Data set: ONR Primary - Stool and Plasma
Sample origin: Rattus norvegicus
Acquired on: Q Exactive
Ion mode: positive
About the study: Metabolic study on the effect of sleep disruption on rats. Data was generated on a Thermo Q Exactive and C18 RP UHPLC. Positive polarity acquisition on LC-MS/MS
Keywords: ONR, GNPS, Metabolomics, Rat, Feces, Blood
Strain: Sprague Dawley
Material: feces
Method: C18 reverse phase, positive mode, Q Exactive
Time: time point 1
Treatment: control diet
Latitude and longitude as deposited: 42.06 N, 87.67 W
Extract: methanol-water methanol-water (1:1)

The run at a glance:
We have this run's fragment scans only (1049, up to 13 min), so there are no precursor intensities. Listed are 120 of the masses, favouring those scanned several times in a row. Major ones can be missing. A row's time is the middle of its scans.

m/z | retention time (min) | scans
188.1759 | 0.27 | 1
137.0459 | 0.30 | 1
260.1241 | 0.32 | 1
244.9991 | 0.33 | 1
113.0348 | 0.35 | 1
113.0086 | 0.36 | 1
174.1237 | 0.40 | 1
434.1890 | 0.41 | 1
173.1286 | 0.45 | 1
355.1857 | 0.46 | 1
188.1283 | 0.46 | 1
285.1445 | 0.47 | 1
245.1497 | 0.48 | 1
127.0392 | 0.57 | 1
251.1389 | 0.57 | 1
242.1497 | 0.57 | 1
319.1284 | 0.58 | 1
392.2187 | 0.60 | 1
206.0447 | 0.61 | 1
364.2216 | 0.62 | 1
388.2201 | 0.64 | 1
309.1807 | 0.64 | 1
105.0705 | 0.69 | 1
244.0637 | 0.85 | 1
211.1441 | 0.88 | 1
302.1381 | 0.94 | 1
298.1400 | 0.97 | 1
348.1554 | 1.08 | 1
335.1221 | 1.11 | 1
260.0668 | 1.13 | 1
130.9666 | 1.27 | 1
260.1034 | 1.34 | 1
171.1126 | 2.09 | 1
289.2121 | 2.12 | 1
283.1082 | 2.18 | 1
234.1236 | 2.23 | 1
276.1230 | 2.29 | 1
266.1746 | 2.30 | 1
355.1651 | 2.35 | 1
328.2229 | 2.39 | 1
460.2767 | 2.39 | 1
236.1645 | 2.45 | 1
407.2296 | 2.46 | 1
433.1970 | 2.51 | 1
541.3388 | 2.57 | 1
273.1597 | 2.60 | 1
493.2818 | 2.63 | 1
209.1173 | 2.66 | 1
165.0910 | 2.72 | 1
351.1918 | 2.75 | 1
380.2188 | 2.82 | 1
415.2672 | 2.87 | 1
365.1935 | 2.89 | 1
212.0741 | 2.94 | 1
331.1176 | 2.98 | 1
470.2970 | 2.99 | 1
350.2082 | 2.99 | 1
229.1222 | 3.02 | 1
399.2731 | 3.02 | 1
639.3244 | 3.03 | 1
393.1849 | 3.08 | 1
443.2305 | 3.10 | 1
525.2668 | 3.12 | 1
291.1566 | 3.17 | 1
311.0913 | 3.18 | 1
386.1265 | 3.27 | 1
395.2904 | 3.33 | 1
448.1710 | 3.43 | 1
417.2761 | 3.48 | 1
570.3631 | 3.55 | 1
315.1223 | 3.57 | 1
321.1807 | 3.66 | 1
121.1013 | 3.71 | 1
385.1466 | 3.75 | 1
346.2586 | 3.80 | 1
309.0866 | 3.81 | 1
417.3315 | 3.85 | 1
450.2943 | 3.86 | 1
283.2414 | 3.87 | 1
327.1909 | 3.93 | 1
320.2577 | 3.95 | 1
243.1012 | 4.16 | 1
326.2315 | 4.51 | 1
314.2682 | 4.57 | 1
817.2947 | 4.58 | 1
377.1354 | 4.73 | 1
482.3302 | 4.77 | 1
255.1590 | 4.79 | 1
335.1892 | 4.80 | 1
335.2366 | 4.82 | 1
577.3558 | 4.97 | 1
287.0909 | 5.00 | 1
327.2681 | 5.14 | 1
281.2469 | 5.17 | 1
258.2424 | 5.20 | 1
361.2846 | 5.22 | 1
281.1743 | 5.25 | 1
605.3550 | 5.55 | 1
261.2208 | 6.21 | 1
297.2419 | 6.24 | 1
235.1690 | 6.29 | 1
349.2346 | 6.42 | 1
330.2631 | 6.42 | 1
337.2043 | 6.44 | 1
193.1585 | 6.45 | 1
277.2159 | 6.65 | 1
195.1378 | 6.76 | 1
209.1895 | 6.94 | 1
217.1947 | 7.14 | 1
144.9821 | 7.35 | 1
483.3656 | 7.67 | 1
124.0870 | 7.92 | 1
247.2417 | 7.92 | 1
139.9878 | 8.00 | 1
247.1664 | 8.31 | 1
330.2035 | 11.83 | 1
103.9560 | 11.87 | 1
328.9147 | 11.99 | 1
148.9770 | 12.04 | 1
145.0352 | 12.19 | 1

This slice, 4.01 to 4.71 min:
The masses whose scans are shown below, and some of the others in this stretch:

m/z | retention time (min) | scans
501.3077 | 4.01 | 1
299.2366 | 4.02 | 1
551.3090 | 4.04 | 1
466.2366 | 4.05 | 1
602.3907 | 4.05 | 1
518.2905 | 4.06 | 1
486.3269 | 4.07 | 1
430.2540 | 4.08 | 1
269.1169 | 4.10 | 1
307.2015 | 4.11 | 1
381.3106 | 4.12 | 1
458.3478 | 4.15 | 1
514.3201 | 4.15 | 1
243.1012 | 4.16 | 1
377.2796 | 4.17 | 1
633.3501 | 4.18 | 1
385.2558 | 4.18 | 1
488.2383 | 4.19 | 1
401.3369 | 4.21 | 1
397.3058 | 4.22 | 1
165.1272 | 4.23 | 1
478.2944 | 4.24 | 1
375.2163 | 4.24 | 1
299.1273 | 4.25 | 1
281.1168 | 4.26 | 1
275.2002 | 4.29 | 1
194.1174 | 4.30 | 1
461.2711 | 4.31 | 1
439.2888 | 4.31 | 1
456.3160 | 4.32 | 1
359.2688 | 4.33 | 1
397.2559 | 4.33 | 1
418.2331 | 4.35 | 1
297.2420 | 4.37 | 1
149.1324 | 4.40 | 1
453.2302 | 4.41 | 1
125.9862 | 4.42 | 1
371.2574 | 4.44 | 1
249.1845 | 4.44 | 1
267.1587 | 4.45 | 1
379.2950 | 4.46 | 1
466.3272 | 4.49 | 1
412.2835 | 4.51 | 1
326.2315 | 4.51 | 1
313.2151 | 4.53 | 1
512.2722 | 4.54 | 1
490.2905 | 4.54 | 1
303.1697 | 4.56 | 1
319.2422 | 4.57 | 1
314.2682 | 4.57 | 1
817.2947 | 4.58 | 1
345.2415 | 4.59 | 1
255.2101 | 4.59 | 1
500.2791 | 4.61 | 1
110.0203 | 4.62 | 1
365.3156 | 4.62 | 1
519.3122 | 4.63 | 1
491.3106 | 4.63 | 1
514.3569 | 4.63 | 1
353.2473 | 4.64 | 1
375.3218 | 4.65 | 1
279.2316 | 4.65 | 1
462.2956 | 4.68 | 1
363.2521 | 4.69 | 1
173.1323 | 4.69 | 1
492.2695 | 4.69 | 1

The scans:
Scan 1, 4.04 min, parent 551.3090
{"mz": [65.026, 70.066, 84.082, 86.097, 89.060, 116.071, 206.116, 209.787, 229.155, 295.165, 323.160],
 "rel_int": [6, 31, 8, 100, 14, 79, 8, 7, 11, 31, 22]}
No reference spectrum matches. No formula scored well. Fragments with one fitting formula: 116.071 C5H10NO2+, 89.060 C4H9O2+, 86.097 C5H12N+, 70.066 C4H8N+. Possible markers: 86.097 (leucine or isoleucine immonium), 70.066 (proline immonium).

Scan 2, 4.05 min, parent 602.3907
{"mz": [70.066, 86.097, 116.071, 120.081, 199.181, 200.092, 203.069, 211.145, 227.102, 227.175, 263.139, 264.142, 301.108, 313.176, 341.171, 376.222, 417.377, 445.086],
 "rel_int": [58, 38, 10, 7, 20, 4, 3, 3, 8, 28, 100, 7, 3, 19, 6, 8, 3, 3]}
Likely formula C32H51N5O6 ([M+H]+, ion C32H52N5O6+). Estimated probability 0.97.
Annotated peaks: 341.171 C16H25N2O6+ | 313.176 C15H25N2O5+ | 263.139 C14H19N2O3+ | 227.175 C12H23N2O2+ | 200.092 C9H14NO4+ | 199.181 C11H23N2O+ | 120.081 C8H10N+ | 116.071 C5H10NO2+ | 86.097 C5H12N+ | 70.066 C4H8N+

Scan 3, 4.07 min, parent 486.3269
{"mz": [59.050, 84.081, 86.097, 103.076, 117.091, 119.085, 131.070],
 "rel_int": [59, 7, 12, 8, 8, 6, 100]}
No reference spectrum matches. No formula scored well. Fragments with one fitting formula: 131.070 C6H11O3+, 117.091 C6H13O2+, 103.076 C5H11O2+, 86.097 C5H12N+, 84.081 C5H10N+.

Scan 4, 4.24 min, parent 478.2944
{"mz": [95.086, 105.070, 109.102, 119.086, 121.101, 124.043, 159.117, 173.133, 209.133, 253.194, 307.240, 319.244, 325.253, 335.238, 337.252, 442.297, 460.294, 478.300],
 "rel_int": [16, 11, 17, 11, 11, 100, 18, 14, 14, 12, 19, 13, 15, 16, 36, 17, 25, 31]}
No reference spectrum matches. No formula scored well. Fragments with one fitting formula: 173.133 C13H17+, 159.117 C12H15+, 121.101 C9H13+, 119.086 C9H11+, 109.102 C8H13+, 105.070 C8H9+, 95.086 C7H11+.

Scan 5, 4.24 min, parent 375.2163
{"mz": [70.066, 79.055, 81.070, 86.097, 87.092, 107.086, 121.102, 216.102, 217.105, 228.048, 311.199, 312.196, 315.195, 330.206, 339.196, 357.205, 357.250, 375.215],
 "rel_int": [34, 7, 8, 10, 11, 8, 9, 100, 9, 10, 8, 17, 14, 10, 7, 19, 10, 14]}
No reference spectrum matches. No formula scored well. Losses from the precursor: C2H4O2 to 315.195. Fragments with one fitting formula: 121.102 C9H13+, 107.086 C8H11+, 87.092 C4H11N2+, 86.097 C5H12N+, 81.070 C6H9+, 79.055 C6H7+, 70.066 C4H8N+. Possible markers: 70.066 (proline immonium).

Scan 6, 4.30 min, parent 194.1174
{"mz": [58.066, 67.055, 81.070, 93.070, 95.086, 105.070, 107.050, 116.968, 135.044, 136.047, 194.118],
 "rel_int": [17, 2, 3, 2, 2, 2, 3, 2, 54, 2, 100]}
Tentatively (4-carboxyphenyl)methyl-trimethylazanium, C[N+](C)(C)Cc1ccc(C(=O)O)cc1 (C11H16NO2, [M]+). Estimated probability 0.57.
Candidates for C11H16NO2 [M]+, with the chance of each: (4-carboxyphenyl)methyl-trimethylazanium, C[N+](C)(C)Cc1ccc(C(=O)O)cc1 57% | (3-carboxyphenyl)methyl-trimethylazanium, C[N+](C)(C)Cc1cccc(C(=O)O)c1 6% | other 37%
Annotated peaks: 194.118 C11H16NO2+ (precursor) | 135.044 C8H7O2+ (C3H9N lost) | 107.050 C7H7O+ (C4H9NO lost) | 105.070 C8H9+ (C3H7NO2 lost) | 95.086 C7H11+ (C4H5NO2 lost) | 81.070 C6H9+ (C5H7NO2 lost) | 58.066 C3H8N+ (C8H8O2 lost)

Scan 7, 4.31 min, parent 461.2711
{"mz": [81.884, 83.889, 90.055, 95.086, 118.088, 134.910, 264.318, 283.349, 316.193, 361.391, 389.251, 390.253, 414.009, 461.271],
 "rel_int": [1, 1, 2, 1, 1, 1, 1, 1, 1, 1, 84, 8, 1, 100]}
Likely formula C21H42O9 ([M+Na]+, ion C21H42NaO9+). A better scan would help confirm this. Estimated probability 0.91.
Candidates for C21H42O9 [M+Na]+, with the chance of each: CCCCCCOCCOCCOCCOCCOCCOCCOCCC(=O)O 35% | CC(O)COC(C)COC(C)COC(C)COC(C)COC(C)COCCC(=O)O 15% | other 50%
Annotated peaks: 461.271 C21H42NaO9+ (precursor) | 389.251 C18H38NaO7+ (C3H4O2 lost)

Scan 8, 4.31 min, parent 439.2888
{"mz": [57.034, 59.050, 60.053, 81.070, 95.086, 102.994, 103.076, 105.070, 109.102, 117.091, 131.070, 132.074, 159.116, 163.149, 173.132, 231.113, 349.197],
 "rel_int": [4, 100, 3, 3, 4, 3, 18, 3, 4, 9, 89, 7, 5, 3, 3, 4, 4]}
Comes out with scan 7, and together they fit one molecule, C21H42O9, as [M+Na]+ there and [M+H]+ here. The ion is then C21H43O9+.
Candidates for C21H42O9 [M+H]+, with the chance of each: CC(O)COC(C)COC(C)COC(C)COC(C)COC(C)COC(C)C(=O)O (in silico) 17% | CC(O)COC(C)COC(C)COC(C)COC(C)COC(C)COCCC(=O)O 8% | other 75%
Annotated peaks: 159.116 C12H15+ | 131.070 C6H11O3+ | 117.091 C6H13O2+ | 109.102 C8H13+ | 103.076 C5H11O2+ | 59.050 C3H7O+ | 57.034 C3H5O+

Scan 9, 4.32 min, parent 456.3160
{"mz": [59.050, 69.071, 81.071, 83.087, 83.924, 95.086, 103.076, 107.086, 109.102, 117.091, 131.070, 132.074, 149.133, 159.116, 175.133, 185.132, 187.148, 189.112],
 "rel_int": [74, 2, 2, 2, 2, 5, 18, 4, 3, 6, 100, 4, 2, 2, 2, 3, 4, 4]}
Comes out with scan 7, and the two masses fit one molecule, C21H42O9, as [M+Na]+ there and [M+NH4]+ here. The ion is then C21H46NO9+.
Candidates for C21H42O9 [M+NH4]+, with the chance of each: CC(O)COC(C)COC(C)COC(C)COC(C)COC(C)COC(C)C(=O)O (in silico) 15% | CC(O)COC(C)COC(C)COC(C)COC(C)COC(C)COCCC(=O)O 5% | other 80%
Annotated peaks: 189.112 C9H17O4+ | 187.148 C14H19+ | 131.070 C6H11O3+ | 117.091 C6H13O2+ | 107.086 C8H11+ | 103.076 C5H11O2+ | 95.086 C7H11+ | 59.050 C3H7O+

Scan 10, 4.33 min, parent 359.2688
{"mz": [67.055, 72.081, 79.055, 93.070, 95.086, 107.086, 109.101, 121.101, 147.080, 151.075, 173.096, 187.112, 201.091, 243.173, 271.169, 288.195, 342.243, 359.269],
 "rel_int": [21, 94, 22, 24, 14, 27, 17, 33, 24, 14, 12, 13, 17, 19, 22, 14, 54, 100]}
Best ion formula, uncertain: C22H35N2O2+. Estimated probability 0.76.
Annotated peaks: 359.269 C22H35N2O2+ (precursor) | 342.243 C22H32NO2+ (NH3 lost) | 288.195 C18H26NO2+ (C4H9N lost) | 271.169 C18H23O2+ (C4H12N2 lost) | 201.091 C13H13O2+ (C9H22N2 lost) | 187.112 C13H15O+ (C9H20N2O lost) | 173.096 C12H13O+ (C10H22N2O lost) | 151.075 C9H11O2+ | 147.080 C10H11O+ | 121.101 C9H13+ | 109.101 C8H13+ | 107.086 C8H11+ | 95.086 C7H11+ | 93.070 C7H9+ | 79.055 C6H7+ | 72.081 C4H10N+ | 67.055 C5H7+

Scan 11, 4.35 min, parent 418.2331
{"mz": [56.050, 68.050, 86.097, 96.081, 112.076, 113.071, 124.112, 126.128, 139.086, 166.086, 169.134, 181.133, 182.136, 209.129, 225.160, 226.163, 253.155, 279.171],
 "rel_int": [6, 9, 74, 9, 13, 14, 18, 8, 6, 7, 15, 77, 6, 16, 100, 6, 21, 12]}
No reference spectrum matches. Candidate ion formulas, none certain: C22H32N3O5+ 0.66. The first would be C22H31N3O5 as [M+H]+. Under C22H32N3O5+: fragment formulas: 279.171 C15H23N2O3+, 253.155 C13H21N2O3+, 225.160 C12H21N2O2+, 209.129 C11H17N2O2+, 181.133 C10H17N2O+, 169.134 C9H17N2O+, 166.086 C9H12NO2+, 139.086 C7H11N2O+, 126.128 C8H16N+, 124.112 C8H14N+, 113.071 C5H9N2O+, 112.076 C6H10NO+, 96.081 C6H10N+, 86.097 C5H12N+, 68.050 C4H6N+, 56.050 C3H6N+.

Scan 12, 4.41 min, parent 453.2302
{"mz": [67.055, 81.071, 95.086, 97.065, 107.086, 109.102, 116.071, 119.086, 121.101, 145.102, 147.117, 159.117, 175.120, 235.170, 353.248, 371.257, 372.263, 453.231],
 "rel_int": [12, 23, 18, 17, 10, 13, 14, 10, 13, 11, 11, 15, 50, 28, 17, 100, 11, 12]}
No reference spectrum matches. No formula scored well. Fragments with one fitting formula: 159.117 C12H15+, 147.117 C11H15+, 145.102 C11H13+, 121.101 C9H13+, 119.086 C9H11+, 116.071 C5H10NO2+, 109.102 C8H13+, 107.086 C8H11+, 97.065 C6H9O+, 95.086 C7H11+, 81.071 C6H9+.

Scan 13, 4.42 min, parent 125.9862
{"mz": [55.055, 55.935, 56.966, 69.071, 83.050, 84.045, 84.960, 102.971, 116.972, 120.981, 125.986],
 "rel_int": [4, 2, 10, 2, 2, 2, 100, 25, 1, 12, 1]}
Probably not a sample metabolite as such: calcium adduct ion, CaC3H4NO2+. Estimated probability 0.65.

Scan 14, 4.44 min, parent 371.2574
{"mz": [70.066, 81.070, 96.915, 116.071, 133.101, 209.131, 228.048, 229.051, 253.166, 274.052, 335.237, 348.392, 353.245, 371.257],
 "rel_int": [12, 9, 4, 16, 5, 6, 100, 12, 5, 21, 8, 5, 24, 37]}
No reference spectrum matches. No formula scored well. Fragments with one fitting formula: 116.071 C5H10NO2+, 81.070 C6H9+, 70.066 C4H8N+.

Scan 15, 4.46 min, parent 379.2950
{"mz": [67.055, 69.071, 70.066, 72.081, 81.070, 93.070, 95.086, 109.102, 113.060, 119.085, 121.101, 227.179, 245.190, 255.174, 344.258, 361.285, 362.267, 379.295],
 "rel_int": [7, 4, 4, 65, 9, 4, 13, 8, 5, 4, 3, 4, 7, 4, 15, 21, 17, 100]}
Likely formula C22H38N2O3 ([M+H]+, ion C22H39N2O3+). Estimated probability 0.84.
Annotated peaks: 379.295 C22H39N2O3+ (precursor) | 361.285 C22H37N2O2+ (H2O lost) | 344.258 C22H34NO2+ (H2O + NH3 lost) | 245.190 C17H25O+ (C5H14N2O2 lost) | 121.101 C9H13+ | 119.085 C9H11+ | 113.060 C6H9O2+ | 109.102 C8H13+ | 95.086 C7H11+ | 93.070 C7H9+ | 81.070 C6H9+ | 72.081 C4H10N+ | 70.066 C4H8N+ | 69.071 C5H9+ | 67.055 C5H7+

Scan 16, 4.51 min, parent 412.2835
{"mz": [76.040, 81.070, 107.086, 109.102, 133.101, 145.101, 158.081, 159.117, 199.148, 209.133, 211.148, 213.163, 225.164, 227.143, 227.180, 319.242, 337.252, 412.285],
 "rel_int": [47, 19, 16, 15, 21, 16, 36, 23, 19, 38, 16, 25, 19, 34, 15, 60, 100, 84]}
Likely formula C26H41NO5 ([M+H-2H2O]+, ion C26H38NO3+). Estimated probability 0.90.
Annotated peaks: 412.285 C26H38NO3+ (precursor) | 337.252 C24H33O+ (C2H5NO2 lost) | 319.242 C24H31+ (C2H7NO3 lost) | 227.180 C17H23+ (C9H15NO3 lost) | 227.143 C16H19O+ (C10H19NO2 lost) | 225.164 C17H21+ (C9H17NO3 lost) | 211.148 C16H19+ | 209.133 C16H17+ | 199.148 C15H19+ | 159.117 C12H15+ | 158.081 C7H12NO3+ | 145.101 C11H13+ | 133.101 C10H13+ | 109.102 C8H13+ | 107.086 C8H11+ | 81.070 C6H9+ | 76.040 C2H6NO2+

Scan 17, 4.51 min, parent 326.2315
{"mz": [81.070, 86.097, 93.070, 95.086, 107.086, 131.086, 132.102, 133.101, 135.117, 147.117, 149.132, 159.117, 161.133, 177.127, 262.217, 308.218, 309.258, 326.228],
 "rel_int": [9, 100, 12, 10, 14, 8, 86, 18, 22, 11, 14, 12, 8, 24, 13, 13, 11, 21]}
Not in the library, but it fragments like JA-L-Ile (CCC=CCC1C(=O)CCC1CC(=O)NC(C(=O)O)C(C)CC) offset by +2.0157 = +H2. 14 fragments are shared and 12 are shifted. That gives C18H31NO4 ([M+H]+). The formula is firmer than the structure.
Annotated peaks: 262.217 C17H28NO+ (CH2O2 + H2O lost) | 177.127 C12H17O+ (C6H15NO3 lost) | 149.132 C11H17+ (C7H15NO4 lost) | 147.117 C11H15+ (C7H17NO4 lost) | 135.117 C10H15+ (C8H17NO4 lost) | 133.101 C10H13+ (C8H19NO4 lost) | 132.102 C6H14NO2+ (C12H18O2 lost) | 131.086 C10H11+ | 107.086 C8H11+ | 95.086 C7H11+ | 93.070 C7H9+ | 86.097 C5H12N+ | 81.070 C6H9+

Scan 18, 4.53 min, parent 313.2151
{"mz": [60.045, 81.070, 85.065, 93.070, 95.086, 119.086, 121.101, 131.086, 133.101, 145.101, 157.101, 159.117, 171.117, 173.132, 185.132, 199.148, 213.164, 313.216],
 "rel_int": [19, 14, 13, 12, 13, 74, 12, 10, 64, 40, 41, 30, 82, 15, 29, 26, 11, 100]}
Best ion formula, uncertain: C21H29O2+. Estimated probability 0.81.
Annotated peaks: 313.216 C21H29O2+ (precursor) | 213.164 C16H21+ (C5H8O2 lost) | 199.148 C15H19+ (C6H10O2 lost) | 185.132 C14H17+ (C7H12O2 lost) | 173.132 C13H17+ (C8H12O2 lost) | 171.117 C13H15+ (C8H14O2 lost) | 159.117 C12H15+ (C9H14O2 lost) | 157.101 C12H13+ (C9H16O2 lost) | 145.101 C11H13+ (C10H16O2 lost) | 133.101 C10H13+ (C11H16O2 lost) | 131.086 C10H11+ (C11H18O2 lost) | 121.101 C9H13+ (C12H16O2 lost) | 119.086 C9H11+ (C12H18O2 lost) | 95.086 C7H11+ | 93.070 C7H9+ | 85.065 C5H9O+ | 81.070 C6H9+

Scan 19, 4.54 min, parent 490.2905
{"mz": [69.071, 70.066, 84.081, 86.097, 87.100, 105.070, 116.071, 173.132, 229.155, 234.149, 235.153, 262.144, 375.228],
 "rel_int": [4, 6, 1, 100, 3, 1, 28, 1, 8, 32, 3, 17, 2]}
Best ion formula, uncertain: C26H40N3O6+. Estimated probability 0.86.
Annotated peaks: 262.144 C15H20NO3+ | 234.149 C14H20NO2+ | 229.155 C11H21N2O3+ | 116.071 C5H10NO2+ | 86.097 C5H12N+ | 70.066 C4H8N+

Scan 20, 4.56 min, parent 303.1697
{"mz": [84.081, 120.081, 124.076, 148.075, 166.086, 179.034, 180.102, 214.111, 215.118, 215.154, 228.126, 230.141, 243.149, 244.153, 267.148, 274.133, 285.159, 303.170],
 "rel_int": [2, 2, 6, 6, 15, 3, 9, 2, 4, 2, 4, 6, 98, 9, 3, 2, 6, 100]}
[M+H]+ of C17H22N2O3; a weak lead is CCC1=C(C)C(=O)NC1=Cc1[nH]c(C)c(CCC(=O)O)c1C or something close to it. Estimated probability 0.52. Likely class: Tetrapyrroles and derivatives.
Candidates for C17H22N2O3 [M+H]+, with the chance of each: CCC1=C(C)C(=O)NC1=Cc1[nH]c(C)c(CCC(=O)O)c1C 29% | CCC1=C(CC)C(=Cc2[nH]cc(CCC(=O)O)c2C)NC1=O 5% | CCC1=C(C)C(=O)NC1=Cc1cc(C)c(CCCC(=O)O)[nH]1 4% | other 62%
Annotated peaks: 303.170 C17H23N2O3+ (precursor) | 285.159 C17H21N2O2+ (H2O lost) | 243.149 C15H19N2O+ (C2H4O2 lost) | 180.102 C10H14NO2+ (C7H9NO lost) | 166.086 C9H12NO2+ (C8H11NO lost) | 148.075 C9H10NO+ (C8H13NO2 lost) | 124.076 C7H10NO+ (C10H13NO2 lost)

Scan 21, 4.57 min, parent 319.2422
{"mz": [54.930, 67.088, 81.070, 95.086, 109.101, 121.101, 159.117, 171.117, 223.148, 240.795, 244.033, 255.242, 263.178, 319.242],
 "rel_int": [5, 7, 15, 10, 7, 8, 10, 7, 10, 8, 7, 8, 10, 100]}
Best ion formula, uncertain: C24H31+. Another ion of the same compound would help confirm this. Estimated probability 0.74.
Annotated peaks: 319.242 C24H31+ (precursor) | 223.148 C17H19+ (C7H12 lost) | 171.117 C13H15+ (C11H16 lost) | 159.117 C12H15+ (C12H16 lost) | 121.101 C9H13+ (C15H18 lost) | 109.101 C8H13+ | 95.086 C7H11+ | 81.070 C6H9+

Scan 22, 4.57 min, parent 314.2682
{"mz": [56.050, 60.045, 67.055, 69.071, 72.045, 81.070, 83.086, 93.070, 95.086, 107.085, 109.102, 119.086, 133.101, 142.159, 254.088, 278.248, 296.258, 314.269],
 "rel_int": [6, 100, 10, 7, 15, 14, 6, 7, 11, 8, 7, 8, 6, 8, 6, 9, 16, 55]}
Composition C18H36NO3+; not identified further. Estimated probability 1.00.
Candidates for C18H35NO3 [M+H]+, with the chance of each: 12-[5-hydroxy-6-(hydroxymethyl)piperidin-2-yl]dodecan-2-one, CC(=O)CCCCCCCCCCC1CCC(O)C(CO)N1 6% | Prosopinine, CCC(=O)CCCCCCCCCC1CCC(O)C(CO)N1 5% | 12-[5-hydroxy-6-(hydroxymethyl)piperidin-2-yl]dodecan-6-one, CCCCCC(=O)CCCCCCC1CCC(O)C(CO)N1 4% | other 85%
Annotated peaks: 314.269 C18H36NO3+ (precursor) | 296.258 C18H34NO2+ (H2O lost) | 278.248 C18H32NO+ (2 H2O lost) | 142.159 C9H20N+ (C9H16O3 lost) | 133.101 C10H13+ | 119.086 C9H11+ | 109.102 C8H13+ | 107.085 C8H11+ | 95.086 C7H11+ | 93.070 C7H9+ | 83.086 C6H11+ | 81.070 C6H9+ | 72.045 C3H6NO+ | 69.071 C5H9+ | 67.055 C5H7+ | 60.045 C2H6NO+ | 56.050 C3H6N+

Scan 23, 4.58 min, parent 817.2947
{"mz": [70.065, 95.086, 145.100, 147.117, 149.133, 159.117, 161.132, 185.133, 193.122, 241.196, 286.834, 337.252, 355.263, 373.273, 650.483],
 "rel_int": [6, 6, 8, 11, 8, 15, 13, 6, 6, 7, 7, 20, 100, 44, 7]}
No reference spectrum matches. No formula scored well. Fragments with one fitting formula: 161.132 C12H17+, 159.117 C12H15+, 149.133 C11H17+, 147.117 C11H15+, 95.086 C7H11+, 70.065 C4H8N+.

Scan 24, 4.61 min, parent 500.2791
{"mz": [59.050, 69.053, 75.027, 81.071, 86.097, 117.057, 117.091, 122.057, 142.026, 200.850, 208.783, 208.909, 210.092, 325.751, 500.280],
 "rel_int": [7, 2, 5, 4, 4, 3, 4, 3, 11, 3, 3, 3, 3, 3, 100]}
Likely formula C27H43NO4S ([M+Na]+, ion C27H43NNaO4S+). Another ion of the same compound would help confirm this. Estimated probability 0.82.
Annotated peaks: 500.280 C27H43NNaO4S+ (precursor) | 210.092 C14H12NO+ | 142.026 C7H5NNaO+ | 122.057 C5H9NNaO+ | 117.091 C6H13O2+ | 117.057 C8H7N+• | 86.097 C5H12N+ | 81.071 C6H9+ | 75.027 C3H7S+ | 59.050 C3H7O+

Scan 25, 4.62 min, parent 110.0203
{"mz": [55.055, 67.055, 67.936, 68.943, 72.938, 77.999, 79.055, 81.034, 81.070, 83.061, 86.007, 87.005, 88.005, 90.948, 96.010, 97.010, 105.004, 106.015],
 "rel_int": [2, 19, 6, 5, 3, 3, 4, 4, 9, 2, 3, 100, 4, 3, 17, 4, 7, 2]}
Reads as inorganic or metal-containing ion. A better scan would help confirm this. Estimated probability 0.90.

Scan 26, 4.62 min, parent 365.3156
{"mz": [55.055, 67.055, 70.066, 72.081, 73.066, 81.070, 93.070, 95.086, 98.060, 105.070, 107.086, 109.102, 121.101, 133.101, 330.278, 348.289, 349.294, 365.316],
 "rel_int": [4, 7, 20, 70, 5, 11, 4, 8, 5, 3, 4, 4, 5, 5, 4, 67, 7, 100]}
A weak lead: FA 18:3;O amide of putrescine, C22H40N2O2, [M+H]+. Estimated probability 0.85.
Annotated peaks: 365.316 C22H41N2O2+ (precursor) | 348.289 C22H38NO2+ (NH3 lost) | 133.101 C10H13+ | 121.101 C9H13+ | 109.102 C8H13+ | 107.086 C8H11+ | 105.070 C8H9+ | 98.060 C5H8NO+ | 95.086 C7H11+ | 93.070 C7H9+ | 81.070 C6H9+ | 73.066 C4H9O+ | 72.081 C4H10N+ | 70.066 C4H8N+ | 67.055 C5H7+ | 55.055 C4H7+

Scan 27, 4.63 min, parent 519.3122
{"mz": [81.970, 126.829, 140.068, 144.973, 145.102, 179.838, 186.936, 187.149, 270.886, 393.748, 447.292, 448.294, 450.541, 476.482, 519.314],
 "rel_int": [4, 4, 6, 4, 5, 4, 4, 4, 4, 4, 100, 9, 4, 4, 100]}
Tentatively CCCCCCCOCCOCCOCCOCCOCCOCCOCCOCCC(=O)O (C24H48O10, [M+Na]+). A better scan would help confirm this. Estimated probability 0.56.
Candidates for C24H48O10 [M+Na]+, with the chance of each: CCCCCCCOCCOCCOCCOCCOCCOCCOCCOCCC(=O)O 56% | other 44%
Annotated peaks: 519.314 C24H48NaO10+ (precursor) | 447.292 C21H44NaO8+ (C3H4O2 lost) | 187.149 C14H19+ | 145.102 C11H13+

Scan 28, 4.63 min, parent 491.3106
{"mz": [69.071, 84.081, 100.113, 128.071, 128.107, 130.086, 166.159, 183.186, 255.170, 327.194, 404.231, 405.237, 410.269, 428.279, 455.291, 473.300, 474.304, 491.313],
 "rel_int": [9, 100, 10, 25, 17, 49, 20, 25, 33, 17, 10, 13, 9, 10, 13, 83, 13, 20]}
Best ion formula, uncertain: C27H43N2O6+. Estimated probability 0.77.
Annotated peaks: 491.313 C27H43N2O6+ (precursor) | 473.300 C27H41N2O5+ (H2O lost) | 455.291 C27H39N2O4+ (2 H2O lost) | 410.269 C26H36NO3+ | 255.170 C13H23N2O3+ | 183.186 C11H23N2+ | 166.159 C11H20N+ | 130.086 C6H12NO2+ | 128.107 C7H14NO+ | 128.071 C6H10NO2+ | 100.113 C6H14N+ | 84.081 C5H10N+ | 69.071 C5H9+

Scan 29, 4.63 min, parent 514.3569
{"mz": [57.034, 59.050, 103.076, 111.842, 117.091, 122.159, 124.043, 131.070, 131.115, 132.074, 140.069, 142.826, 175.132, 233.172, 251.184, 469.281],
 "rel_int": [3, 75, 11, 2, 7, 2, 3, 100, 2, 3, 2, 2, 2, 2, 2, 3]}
Appears at about the same time as scan 27, and together they fit one molecule, C24H48O10, as [M+Na]+ there and [M+NH4]+ here. That would make the ion C24H52NO10+.
Candidates for C24H48O10 [M+NH4]+, with the chance of each: CC(O)COC(C)COC(C)COC(C)COC(C)COC(C)COC(C)COC(C)C(=O)O (in silico) 16% | CC(O)COC(C)COC(C)COC(C)C(=O)OC(C)COC(C)COC(C)COC(C)CO 8% | CC(O)COC(C)COC(C)COC(C)COC(C)COC(C)COC(C)COCCC(=O)O 4% | other 72%
Annotated peaks: 131.070 C6H11O3+ | 117.091 C6H13O2+ | 103.076 C5H11O2+ | 59.050 C3H7O+

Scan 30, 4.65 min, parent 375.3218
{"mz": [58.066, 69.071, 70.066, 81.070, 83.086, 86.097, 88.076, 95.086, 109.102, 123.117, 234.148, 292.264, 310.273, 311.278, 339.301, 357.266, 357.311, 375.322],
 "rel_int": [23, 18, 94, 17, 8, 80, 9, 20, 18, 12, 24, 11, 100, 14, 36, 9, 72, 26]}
Composition C20H43N2O4+; not identified further. Estimated probability 0.94.
Annotated peaks: 375.322 C20H43N2O4+ (precursor) | 357.311 C20H41N2O3+ (H2O lost) | 339.301 C20H39N2O2+ (2 H2O lost) | 310.273 C19H36NO2+ | 292.264 C19H34NO+ | 123.117 C9H15+ | 109.102 C8H13+ | 95.086 C7H11+ | 88.076 C4H10NO+ | 86.097 C5H12N+ | 83.086 C6H11+ | 81.070 C6H9+ | 70.066 C4H8N+ | 69.071 C5H9+ | 58.066 C3H8N+

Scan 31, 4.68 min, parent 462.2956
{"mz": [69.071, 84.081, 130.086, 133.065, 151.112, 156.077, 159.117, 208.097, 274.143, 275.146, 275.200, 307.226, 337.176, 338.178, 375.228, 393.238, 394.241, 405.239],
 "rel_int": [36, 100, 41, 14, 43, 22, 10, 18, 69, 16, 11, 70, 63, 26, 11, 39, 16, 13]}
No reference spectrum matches. No formula scored well. Fragments with one fitting formula: 159.117 C12H15+, 156.077 C6H10N3O2+, 130.086 C6H12NO2+, 84.081 C5H10N+, 69.071 C5H9+. Possible markers: 84.081 (lysine or pipecolate immonium).

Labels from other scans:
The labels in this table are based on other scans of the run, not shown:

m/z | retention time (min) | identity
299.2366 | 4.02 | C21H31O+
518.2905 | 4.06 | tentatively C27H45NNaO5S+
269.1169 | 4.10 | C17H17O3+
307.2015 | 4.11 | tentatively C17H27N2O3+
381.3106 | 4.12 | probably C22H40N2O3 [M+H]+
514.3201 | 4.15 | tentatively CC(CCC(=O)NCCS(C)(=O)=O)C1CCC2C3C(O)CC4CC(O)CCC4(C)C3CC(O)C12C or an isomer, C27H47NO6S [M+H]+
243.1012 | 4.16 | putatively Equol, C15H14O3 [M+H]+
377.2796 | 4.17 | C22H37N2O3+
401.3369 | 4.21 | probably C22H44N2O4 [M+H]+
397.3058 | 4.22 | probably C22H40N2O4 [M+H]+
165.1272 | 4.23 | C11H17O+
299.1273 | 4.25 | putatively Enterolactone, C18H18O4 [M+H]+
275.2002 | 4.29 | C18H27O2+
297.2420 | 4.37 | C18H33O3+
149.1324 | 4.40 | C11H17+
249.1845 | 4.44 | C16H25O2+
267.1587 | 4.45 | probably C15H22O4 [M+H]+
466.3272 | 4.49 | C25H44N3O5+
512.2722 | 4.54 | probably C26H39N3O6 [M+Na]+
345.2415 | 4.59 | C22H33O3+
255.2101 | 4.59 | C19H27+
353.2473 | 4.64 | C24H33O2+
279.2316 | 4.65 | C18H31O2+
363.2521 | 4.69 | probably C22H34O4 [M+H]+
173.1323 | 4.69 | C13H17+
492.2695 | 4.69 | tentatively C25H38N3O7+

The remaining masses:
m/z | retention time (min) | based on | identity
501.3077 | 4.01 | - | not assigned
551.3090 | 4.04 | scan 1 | not assigned
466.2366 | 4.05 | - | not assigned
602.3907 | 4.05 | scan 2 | probably C32H51N5O6 [M+H]+
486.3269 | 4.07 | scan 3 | not assigned
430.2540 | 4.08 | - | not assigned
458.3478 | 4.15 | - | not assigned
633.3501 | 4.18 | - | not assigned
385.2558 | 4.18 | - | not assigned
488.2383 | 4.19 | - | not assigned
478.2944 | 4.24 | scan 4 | not assigned
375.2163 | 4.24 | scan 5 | not assigned
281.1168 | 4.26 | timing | probably [M+H-H2O]+ of the molecule that gives 299.1273 (putatively Enterolactone)
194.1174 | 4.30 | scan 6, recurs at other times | tentatively (4-carboxyphenyl)methyl-trimethylazanium, C11H16NO2 [M]+, usually a lab contaminant (perhaps background, or a peak's tail)
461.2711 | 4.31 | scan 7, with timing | probably [M+Na]+ of the molecule that gives 439.2888 (C21H42O9)
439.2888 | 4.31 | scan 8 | probably C21H42O9 [M+H]+
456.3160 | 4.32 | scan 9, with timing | probably [M+NH4]+ of the molecule that gives 439.2888 (C21H42O9)
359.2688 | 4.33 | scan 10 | tentatively C22H35N2O2+
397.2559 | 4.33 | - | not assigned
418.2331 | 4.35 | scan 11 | not assigned
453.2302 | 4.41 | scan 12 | not assigned
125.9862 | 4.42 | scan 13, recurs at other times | probably a calcium adduct ion (perhaps background, or a peak's tail)
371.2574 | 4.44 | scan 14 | not assigned
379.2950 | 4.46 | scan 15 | probably C22H38N2O3 [M+H]+
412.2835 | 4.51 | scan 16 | probably C26H41NO5 [M+H-2H2O]+
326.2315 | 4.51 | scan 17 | probably C18H31NO4 [M+H]+
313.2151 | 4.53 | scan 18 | tentatively C21H29O2+
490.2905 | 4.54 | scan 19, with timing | probably [M+H]+ of the molecule that gives 512.2722 (C26H39N3O6)
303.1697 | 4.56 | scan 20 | tentatively CCC1=C(C)C(=O)NC1=Cc1[nH]c(C)c(CCC(=O)O)c1C or an isomer, C17H22N2O3 [M+H]+
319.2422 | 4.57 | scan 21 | tentatively C24H31+
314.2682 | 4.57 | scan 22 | C18H36NO3+
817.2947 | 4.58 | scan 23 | not assigned
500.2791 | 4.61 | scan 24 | probably C27H43NO4S [M+Na]+
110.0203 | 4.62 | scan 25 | probably an inorganic or metal-containing ion
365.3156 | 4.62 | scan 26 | tentatively FA 18:3;O amide of putrescine, C22H40N2O2 [M+H]+
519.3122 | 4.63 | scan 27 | tentatively CCCCCCCOCCOCCOCCOCCOCCOCCOCCOCCC(=O)O, C24H48O10 [M+Na]+, usually a lab contaminant
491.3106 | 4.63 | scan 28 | tentatively C27H43N2O6+
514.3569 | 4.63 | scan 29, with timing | probably [M+NH4]+ of the molecule that gives 519.3122 (tentatively CCCCCCCOCCOCCOCCOCCOCCOCCOCCOCCC(=O)O), usually a lab contaminant
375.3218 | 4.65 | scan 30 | C20H43N2O4+
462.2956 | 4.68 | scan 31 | not assigned

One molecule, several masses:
- At 4.25 min, 2 masses probably come from one molecule, putatively Enterolactone (C18H18O4): 299.1273 [M+H]+ and 281.1168 [M+H-H2O]+.
- At 4.31 min, 3 masses probably come from one molecule, C21H42O9: 439.2888 [M+H]+, 461.2711 [M+Na]+ and 456.3160 [M+NH4]+.
- At 4.54 min, 2 masses probably come from one molecule, C26H39N3O6: 512.2722 [M+Na]+ and 490.2905 [M+H]+.
- At 4.63 min, 2 masses probably come from one molecule, tentatively CCCCCCCOCCOCCOCCOCCOCCOCCOCCOCCC(=O)O (C24H48O10), usually a lab contaminant: 519.3122 [M+Na]+ and 514.3569 [M+NH4]+.